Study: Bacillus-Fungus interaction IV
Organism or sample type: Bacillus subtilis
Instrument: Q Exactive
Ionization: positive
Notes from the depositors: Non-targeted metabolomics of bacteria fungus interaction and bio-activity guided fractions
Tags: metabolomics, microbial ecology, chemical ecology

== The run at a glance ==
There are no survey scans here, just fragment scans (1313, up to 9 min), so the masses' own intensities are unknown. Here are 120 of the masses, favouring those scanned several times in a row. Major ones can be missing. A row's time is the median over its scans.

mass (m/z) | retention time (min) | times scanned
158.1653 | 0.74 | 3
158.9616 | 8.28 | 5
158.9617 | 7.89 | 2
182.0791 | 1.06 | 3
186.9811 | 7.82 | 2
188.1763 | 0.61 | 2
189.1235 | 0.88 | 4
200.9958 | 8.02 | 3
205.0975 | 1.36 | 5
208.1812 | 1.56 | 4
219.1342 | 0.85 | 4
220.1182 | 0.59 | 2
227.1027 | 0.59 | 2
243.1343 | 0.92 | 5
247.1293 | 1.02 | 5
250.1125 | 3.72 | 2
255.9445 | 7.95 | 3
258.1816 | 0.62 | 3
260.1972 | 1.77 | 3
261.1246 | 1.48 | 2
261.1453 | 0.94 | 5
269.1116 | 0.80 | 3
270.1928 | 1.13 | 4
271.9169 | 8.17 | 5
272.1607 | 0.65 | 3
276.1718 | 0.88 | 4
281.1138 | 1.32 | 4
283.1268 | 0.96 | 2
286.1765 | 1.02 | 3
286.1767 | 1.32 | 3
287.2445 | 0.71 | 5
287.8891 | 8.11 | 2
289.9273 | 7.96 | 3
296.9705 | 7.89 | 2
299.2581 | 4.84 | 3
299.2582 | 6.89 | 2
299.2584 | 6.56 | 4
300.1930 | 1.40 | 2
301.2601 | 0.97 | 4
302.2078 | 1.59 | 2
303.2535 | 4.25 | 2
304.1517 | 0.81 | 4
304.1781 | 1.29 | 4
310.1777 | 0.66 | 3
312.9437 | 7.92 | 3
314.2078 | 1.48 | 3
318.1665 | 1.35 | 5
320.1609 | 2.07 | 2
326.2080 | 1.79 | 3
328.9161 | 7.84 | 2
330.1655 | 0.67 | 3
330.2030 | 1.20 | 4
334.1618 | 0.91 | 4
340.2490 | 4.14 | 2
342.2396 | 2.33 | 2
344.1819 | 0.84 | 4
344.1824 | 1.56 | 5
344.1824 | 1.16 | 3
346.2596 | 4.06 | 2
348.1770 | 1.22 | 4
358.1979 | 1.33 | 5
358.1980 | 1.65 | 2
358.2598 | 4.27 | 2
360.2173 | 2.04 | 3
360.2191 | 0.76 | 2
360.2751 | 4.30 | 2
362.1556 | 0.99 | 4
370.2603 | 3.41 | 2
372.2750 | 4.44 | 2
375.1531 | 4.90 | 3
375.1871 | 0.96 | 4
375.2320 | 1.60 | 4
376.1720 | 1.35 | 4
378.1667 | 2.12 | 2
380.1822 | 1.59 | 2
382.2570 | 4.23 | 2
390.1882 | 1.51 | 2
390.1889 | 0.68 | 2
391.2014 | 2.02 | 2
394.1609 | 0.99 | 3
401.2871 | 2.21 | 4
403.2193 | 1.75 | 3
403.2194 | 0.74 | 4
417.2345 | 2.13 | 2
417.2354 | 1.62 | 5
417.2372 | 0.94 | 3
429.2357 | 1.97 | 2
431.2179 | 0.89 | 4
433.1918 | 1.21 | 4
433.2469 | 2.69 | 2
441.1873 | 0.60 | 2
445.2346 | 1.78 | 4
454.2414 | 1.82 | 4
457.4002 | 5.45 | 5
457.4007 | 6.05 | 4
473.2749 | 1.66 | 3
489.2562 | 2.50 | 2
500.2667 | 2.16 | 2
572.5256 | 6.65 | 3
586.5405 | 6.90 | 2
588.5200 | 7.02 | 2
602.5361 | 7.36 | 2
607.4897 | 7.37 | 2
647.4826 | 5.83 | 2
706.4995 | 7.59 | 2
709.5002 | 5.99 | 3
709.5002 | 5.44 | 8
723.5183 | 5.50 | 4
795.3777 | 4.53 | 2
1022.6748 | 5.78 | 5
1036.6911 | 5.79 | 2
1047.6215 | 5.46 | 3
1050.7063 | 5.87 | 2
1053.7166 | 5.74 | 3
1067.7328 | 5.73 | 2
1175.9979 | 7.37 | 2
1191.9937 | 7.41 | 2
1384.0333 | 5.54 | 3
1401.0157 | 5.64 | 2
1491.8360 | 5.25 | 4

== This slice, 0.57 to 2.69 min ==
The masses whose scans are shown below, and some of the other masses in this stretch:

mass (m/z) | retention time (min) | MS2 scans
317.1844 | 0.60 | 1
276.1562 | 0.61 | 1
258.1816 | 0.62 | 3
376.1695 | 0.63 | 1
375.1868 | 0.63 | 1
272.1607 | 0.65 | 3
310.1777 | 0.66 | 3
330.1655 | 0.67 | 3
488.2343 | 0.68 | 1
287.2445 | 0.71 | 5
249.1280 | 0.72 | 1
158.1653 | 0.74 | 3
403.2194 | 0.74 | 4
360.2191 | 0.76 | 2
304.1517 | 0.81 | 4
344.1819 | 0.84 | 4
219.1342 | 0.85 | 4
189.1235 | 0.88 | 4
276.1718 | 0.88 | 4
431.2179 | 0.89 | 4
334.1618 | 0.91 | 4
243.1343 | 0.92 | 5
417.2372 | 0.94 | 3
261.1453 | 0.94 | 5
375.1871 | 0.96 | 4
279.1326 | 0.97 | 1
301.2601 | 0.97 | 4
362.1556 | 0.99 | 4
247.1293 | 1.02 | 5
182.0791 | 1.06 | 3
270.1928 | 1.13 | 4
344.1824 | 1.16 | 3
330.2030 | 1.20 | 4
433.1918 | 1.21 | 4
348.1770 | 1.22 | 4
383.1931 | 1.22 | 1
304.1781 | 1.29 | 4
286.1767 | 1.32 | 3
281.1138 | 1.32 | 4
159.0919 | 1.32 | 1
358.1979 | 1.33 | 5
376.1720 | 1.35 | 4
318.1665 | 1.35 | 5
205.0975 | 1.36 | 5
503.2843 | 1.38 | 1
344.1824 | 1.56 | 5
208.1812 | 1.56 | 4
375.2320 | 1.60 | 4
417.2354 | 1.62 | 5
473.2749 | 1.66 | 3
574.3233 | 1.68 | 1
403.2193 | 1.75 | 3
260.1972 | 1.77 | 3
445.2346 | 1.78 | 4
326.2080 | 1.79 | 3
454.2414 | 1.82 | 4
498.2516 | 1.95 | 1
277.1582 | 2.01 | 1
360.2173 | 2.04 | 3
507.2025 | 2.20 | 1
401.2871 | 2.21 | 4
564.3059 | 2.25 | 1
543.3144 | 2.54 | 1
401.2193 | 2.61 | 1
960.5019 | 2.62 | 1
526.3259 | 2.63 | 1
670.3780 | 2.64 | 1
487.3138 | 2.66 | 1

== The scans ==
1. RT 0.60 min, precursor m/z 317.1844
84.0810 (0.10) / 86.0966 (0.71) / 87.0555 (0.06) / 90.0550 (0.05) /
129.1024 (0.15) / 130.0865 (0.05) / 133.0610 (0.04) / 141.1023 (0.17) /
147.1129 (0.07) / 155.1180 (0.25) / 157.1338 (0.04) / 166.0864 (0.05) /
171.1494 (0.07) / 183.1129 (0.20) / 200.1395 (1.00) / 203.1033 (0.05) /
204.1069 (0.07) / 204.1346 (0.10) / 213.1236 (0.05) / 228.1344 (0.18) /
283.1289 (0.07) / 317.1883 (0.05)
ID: Small ions: 155.1180 C8H15N2O+, 141.1023 C7H13N2O+, 129.1024 C6H13N2O+, 86.0966 C5H12N+, 84.0810 C5H10N+.

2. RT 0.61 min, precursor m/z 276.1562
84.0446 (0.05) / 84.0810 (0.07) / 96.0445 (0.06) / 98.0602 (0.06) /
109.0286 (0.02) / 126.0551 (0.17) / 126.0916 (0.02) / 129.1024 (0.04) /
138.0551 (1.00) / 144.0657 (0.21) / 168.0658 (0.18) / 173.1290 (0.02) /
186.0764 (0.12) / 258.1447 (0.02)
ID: Small ions: 168.0658 C8H10NO3+, 144.0657 C6H10NO3+, 138.0551 C7H8NO2+, 126.0551 C6H8NO2+, 84.0810 C5H10N+.

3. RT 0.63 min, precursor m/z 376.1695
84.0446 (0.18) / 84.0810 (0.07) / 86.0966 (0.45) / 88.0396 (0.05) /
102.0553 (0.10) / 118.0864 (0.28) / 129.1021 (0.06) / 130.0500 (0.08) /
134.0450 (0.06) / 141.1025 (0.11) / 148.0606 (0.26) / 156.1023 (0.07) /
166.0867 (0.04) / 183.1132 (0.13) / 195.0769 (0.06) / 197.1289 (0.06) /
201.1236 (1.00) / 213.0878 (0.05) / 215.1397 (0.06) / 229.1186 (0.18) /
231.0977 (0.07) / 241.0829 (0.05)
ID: Small ions: 148.0606 C5H10NO4+, 141.1025 C7H13N2O+, 118.0864 C5H12NO2+, 86.0966 C5H12N+, 84.0446 C4H6NO+. Candidate ion formulas, none certain: C13H27N3NaO8+ 0.24.

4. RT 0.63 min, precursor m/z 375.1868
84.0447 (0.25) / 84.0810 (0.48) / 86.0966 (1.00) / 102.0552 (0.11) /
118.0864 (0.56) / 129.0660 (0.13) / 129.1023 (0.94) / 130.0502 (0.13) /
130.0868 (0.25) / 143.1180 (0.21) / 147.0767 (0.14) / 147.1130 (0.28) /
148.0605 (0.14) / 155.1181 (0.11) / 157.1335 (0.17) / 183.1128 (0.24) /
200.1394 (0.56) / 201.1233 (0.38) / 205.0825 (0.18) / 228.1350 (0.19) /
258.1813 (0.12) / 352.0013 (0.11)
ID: Likely formula C15H26N4O7 ([M+H]+, ion C15H27N4O7+). Estimated probability 0.89.

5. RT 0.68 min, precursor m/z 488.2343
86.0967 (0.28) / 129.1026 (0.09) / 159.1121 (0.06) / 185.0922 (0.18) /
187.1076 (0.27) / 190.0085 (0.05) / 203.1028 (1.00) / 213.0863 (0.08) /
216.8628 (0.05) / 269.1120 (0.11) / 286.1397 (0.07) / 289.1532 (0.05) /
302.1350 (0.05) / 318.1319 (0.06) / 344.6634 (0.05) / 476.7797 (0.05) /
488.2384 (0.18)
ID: Small ions: 129.1026 C6H13N2O+, 86.0967 C5H12N+.

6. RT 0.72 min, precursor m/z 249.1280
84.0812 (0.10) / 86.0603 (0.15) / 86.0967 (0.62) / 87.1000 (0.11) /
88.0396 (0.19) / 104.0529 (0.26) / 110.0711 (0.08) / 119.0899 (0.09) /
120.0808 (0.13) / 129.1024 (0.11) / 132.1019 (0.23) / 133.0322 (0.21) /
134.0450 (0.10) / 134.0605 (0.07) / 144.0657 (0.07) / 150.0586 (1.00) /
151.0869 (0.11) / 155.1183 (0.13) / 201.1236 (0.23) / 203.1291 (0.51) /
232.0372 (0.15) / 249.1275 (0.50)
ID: Losses from the precursor: CH4S to 201.1236. Tentative composition C10H21N2O3S+. This scan alone may not settle the call. Estimated probability 0.72.

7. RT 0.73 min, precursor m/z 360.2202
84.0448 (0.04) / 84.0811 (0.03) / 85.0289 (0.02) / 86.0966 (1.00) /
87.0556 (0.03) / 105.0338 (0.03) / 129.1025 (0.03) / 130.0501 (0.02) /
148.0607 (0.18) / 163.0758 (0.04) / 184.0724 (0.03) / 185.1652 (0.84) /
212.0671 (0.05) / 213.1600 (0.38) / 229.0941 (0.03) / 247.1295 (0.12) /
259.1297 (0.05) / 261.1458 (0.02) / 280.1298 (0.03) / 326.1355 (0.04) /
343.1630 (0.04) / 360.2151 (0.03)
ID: Small ions: 148.0607 C5H10NO4+, 86.0966 C5H12N+.

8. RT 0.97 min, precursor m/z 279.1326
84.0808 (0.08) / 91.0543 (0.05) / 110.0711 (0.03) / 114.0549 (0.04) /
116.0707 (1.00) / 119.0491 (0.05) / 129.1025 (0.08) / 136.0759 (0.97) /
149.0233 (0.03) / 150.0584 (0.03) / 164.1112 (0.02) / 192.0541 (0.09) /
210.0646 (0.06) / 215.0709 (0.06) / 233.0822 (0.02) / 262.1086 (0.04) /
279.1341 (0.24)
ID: Small ions: 136.0759 C8H10NO+, 129.1025 C6H13N2O+, 116.0707 C5H10NO2+, 91.0543 C7H7+, 84.0808 C5H10N+.

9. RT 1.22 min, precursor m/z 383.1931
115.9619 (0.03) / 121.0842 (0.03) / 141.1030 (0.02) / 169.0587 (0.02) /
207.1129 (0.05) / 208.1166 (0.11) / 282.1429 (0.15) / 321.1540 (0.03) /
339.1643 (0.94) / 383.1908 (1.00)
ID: Tentative composition C17H27N4O6+. Another ion of the same compound would help confirm this.

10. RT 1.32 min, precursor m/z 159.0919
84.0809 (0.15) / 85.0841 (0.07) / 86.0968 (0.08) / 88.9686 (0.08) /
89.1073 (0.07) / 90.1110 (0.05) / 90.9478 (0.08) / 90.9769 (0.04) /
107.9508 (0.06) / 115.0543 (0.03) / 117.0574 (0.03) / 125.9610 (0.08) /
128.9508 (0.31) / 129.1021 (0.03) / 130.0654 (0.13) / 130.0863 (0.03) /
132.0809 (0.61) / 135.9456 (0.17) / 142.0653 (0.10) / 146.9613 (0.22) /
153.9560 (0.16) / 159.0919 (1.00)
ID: Losses from the precursor: NH3 to 142.0653, HCN to 132.0809. Assigned ions: 142.0653 C10H8N+, 132.0809 C9H10N+, 130.0654 C9H8N+. Composition C10H11N2+; not identified further. Possibly formed in the source.

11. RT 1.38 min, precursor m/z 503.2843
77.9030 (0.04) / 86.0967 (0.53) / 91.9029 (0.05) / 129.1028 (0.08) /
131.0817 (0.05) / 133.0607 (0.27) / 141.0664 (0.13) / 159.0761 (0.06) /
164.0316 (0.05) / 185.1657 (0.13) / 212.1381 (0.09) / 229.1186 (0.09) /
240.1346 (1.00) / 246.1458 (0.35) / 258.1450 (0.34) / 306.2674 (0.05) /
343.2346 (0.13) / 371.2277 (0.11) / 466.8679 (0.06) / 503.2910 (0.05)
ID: Likely formula C21H38N6O8 ([M+H]+, ion C21H39N6O8+). Estimated probability 0.83.

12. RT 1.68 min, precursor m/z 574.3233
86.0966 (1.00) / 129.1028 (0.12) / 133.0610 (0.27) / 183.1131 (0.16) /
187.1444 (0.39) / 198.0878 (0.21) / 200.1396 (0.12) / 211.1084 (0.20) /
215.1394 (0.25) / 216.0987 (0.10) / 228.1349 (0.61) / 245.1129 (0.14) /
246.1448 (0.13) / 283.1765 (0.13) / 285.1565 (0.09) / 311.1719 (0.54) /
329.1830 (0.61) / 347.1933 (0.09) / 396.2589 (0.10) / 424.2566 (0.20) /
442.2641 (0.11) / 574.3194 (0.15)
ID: Small ions: 129.1028 C6H13N2O+, 86.0966 C5H12N+. Candidate ion formulas, none certain: C29H44N5O7+ 0.22.

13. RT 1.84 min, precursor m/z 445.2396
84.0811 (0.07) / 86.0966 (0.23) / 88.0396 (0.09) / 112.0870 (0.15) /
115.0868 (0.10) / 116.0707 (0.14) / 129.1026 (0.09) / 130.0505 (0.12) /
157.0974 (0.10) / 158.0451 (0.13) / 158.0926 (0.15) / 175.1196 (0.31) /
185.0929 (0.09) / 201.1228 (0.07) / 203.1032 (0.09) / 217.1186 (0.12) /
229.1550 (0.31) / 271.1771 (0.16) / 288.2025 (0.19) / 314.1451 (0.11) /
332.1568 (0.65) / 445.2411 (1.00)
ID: Small ions: 158.0926 C6H12N3O2+, 158.0451 C6H8NO4+, 116.0707 C5H10NO2+, 112.0870 C5H10N3+, 86.0966 C5H12N+.

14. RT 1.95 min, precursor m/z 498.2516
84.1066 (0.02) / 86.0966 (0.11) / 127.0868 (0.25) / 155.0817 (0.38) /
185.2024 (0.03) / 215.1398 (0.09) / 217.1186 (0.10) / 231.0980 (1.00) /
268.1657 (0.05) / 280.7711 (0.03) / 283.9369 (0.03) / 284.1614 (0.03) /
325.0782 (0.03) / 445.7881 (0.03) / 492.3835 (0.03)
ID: Small ions: 155.0817 C7H11N2O2+, 127.0868 C6H11N2O+, 86.0966 C5H12N+.

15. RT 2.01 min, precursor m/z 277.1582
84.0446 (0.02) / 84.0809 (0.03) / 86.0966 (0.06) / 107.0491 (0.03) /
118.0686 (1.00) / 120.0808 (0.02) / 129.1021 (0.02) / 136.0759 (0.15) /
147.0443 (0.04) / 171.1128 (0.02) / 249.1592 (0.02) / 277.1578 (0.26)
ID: Small ions: 86.0966 C5H12N+. Candidate ion formulas, none certain: C12H25N2O3S+ 0.83. Top candidate: [M+H]+ of C12H24N2O3S. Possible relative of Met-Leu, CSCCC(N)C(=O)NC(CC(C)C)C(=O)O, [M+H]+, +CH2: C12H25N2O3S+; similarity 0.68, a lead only.

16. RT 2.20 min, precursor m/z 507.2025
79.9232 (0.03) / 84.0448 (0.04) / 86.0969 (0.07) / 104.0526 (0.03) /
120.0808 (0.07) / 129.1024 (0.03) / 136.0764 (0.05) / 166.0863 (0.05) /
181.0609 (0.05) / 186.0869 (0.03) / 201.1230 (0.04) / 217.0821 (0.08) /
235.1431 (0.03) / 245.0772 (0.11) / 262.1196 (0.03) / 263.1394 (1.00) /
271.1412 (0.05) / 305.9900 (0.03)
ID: Small ions: 136.0764 C8H10NO+, 120.0808 C8H10N+, 86.0969 C5H12N+.

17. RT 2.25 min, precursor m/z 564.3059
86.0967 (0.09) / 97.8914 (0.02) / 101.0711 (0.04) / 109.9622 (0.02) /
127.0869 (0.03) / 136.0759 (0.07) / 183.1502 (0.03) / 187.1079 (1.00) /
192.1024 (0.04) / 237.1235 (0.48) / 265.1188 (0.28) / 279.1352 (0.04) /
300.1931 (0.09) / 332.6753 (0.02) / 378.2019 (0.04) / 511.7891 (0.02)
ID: Small ions: 136.0759 C8H10NO+, 86.0967 C5H12N+.

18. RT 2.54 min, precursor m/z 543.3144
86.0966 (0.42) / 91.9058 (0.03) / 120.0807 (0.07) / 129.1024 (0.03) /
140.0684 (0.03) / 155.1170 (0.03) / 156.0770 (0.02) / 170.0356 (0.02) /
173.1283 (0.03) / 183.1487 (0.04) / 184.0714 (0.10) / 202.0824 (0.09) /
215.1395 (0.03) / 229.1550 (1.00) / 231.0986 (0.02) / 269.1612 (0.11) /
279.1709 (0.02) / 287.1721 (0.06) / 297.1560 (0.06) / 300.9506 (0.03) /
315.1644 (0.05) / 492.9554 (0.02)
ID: Assigned product ions: 269.1612 C12H21N4O3+, 229.1550 C11H21N2O3+, 202.0824 C7H12N3O4+, 184.0714 C7H10N3O3+, 120.0807 C8H10N+, 86.0966 C5H12N+. Likely formula C24H42N6O8 ([M+H]+, ion C24H43N6O8+). Estimated probability 0.73.

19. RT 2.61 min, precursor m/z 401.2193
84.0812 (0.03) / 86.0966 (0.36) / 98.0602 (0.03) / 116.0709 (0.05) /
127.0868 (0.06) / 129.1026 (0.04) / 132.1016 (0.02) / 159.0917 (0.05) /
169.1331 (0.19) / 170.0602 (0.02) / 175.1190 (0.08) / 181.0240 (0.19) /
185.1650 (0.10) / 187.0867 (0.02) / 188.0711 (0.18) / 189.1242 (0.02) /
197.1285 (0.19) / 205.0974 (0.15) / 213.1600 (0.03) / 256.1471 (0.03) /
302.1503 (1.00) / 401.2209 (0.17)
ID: Fragment formulas: 302.1503 C16H20N3O3+, 86.0966 C5H12N+. Tentatively CC(C)C(N)C(=O)N1CCCC1C(=O)NC(Cc1c[nH]c2ccccc12)C(=O)O or a related isomer (C21H28N4O4, [M+H]+). Estimated probability 0.64. Class: Carboxylic acids and derivatives.

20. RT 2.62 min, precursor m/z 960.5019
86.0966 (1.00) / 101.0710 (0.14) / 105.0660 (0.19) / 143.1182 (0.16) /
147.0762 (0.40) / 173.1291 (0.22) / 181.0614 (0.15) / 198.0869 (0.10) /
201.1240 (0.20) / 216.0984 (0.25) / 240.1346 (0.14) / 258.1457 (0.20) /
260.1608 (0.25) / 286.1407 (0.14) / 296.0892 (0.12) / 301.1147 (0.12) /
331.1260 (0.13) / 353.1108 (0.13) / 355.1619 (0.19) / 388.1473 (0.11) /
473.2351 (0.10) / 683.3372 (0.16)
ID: Small ions: 173.1291 C8H17N2O2+, 147.0762 C5H11N2O3+, 143.1182 C7H15N2O+, 105.0660 C3H9N2O2+, 86.0966 C5H12N+.

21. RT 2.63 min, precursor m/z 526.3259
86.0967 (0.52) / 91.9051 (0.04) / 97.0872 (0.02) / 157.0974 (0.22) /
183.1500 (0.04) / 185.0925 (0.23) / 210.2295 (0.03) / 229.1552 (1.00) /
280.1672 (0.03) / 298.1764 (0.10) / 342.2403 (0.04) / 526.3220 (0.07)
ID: Small ions: 157.0974 C7H13N2O2+, 86.0967 C5H12N+. Candidate ion formulas, none certain: C28H45N3NaO5+ 0.15.

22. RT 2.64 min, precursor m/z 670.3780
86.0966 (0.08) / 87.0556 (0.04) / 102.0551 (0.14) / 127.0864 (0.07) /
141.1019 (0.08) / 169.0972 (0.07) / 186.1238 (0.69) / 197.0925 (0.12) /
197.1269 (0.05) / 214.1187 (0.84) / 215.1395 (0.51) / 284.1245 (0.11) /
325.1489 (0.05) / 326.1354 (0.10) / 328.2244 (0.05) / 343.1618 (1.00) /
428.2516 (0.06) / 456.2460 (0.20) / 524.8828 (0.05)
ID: Tentative composition C30H52N7O10+. Another ion of the same compound would help confirm this. Estimated probability 0.67.

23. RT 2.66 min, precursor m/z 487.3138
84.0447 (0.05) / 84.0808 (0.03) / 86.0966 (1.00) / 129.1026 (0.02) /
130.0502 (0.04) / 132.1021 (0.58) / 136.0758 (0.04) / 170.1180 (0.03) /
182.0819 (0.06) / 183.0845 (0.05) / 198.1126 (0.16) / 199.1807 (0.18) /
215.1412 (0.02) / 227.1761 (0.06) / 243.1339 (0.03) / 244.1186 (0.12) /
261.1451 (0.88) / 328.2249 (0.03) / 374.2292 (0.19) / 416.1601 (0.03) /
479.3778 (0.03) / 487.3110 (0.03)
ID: Likely formula C23H42N4O7 ([M+H]+, ion C23H43N4O7+). This scan alone may not settle the call. Estimated probability 0.82.

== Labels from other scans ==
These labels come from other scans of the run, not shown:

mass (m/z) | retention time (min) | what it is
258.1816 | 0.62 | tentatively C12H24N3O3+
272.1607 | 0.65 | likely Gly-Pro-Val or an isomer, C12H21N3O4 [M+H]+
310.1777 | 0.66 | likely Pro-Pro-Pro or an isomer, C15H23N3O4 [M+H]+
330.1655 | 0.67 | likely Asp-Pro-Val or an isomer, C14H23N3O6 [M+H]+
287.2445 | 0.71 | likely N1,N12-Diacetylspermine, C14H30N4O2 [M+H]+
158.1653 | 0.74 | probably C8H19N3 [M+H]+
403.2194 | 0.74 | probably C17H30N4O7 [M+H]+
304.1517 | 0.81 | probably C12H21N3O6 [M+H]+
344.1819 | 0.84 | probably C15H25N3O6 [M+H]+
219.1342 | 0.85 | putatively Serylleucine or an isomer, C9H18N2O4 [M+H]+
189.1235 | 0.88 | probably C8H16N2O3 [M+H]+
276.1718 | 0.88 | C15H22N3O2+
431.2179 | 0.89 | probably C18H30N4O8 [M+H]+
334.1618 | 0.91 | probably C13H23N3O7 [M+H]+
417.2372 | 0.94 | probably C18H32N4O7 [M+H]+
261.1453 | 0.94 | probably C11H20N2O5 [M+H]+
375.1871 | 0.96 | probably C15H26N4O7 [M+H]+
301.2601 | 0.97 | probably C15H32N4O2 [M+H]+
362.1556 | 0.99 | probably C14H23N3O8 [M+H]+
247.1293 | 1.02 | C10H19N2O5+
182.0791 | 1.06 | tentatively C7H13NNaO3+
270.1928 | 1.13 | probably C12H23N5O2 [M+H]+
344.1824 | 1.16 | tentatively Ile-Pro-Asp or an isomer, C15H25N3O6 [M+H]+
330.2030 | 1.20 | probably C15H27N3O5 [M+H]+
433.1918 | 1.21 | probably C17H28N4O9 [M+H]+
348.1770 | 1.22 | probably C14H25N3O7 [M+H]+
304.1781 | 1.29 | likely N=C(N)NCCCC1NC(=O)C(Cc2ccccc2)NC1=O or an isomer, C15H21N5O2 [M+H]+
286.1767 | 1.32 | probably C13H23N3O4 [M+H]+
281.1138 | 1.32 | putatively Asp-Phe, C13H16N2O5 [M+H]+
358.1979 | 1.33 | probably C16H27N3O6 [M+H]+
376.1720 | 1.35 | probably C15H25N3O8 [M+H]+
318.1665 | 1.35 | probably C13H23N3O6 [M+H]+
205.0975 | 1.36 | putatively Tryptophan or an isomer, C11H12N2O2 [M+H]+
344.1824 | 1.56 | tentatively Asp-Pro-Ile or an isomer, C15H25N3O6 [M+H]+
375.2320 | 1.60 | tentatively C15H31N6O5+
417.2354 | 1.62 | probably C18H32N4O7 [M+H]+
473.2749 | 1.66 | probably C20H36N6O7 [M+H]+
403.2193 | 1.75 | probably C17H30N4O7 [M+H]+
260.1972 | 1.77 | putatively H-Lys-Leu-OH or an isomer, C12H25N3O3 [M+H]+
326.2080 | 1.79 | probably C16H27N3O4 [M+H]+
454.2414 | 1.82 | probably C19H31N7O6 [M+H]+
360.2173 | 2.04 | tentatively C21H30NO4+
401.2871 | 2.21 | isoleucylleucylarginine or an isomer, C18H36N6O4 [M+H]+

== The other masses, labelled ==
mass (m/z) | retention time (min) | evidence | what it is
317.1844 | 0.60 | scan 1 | not assigned
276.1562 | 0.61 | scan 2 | not assigned
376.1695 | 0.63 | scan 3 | not assigned
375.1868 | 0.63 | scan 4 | probably C15H26N4O7 [M+H]+
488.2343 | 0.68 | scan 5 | not assigned
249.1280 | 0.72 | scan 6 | tentatively C10H21N2O3S+
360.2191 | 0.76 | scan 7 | not assigned
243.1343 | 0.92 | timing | probably [M+H-H2O]+ of the molecule that gives 261.1453 (C11H20N2O5)
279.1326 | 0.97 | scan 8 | not assigned
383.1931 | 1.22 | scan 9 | tentatively C17H27N4O6+
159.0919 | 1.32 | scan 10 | probably C10H11N2+
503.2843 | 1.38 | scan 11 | probably C21H38N6O8 [M+H]+
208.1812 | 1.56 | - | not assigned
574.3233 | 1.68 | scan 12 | not assigned
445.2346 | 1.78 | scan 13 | not assigned
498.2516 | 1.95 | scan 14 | not assigned
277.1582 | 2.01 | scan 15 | not assigned
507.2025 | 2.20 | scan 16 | not assigned
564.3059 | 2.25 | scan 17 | not assigned
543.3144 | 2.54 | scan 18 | probably C24H42N6O8 [M+H]+
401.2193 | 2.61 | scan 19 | tentatively CC(C)C(N)C(=O)N1CCCC1C(=O)NC(Cc1c[nH]c2ccccc12)C(=O)O or an isomer, C21H28N4O4 [M+H]+
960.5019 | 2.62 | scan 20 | not assigned
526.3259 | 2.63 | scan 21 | not assigned
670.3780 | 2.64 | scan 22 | tentatively C30H52N7O10+
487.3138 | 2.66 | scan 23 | probably C23H42N4O7 [M+H]+

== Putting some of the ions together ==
- At 0.94 min, 2 masses probably come from one molecule, C11H20N2O5: 261.1453 [M+H]+ and 243.1343 [M+H-H2O]+.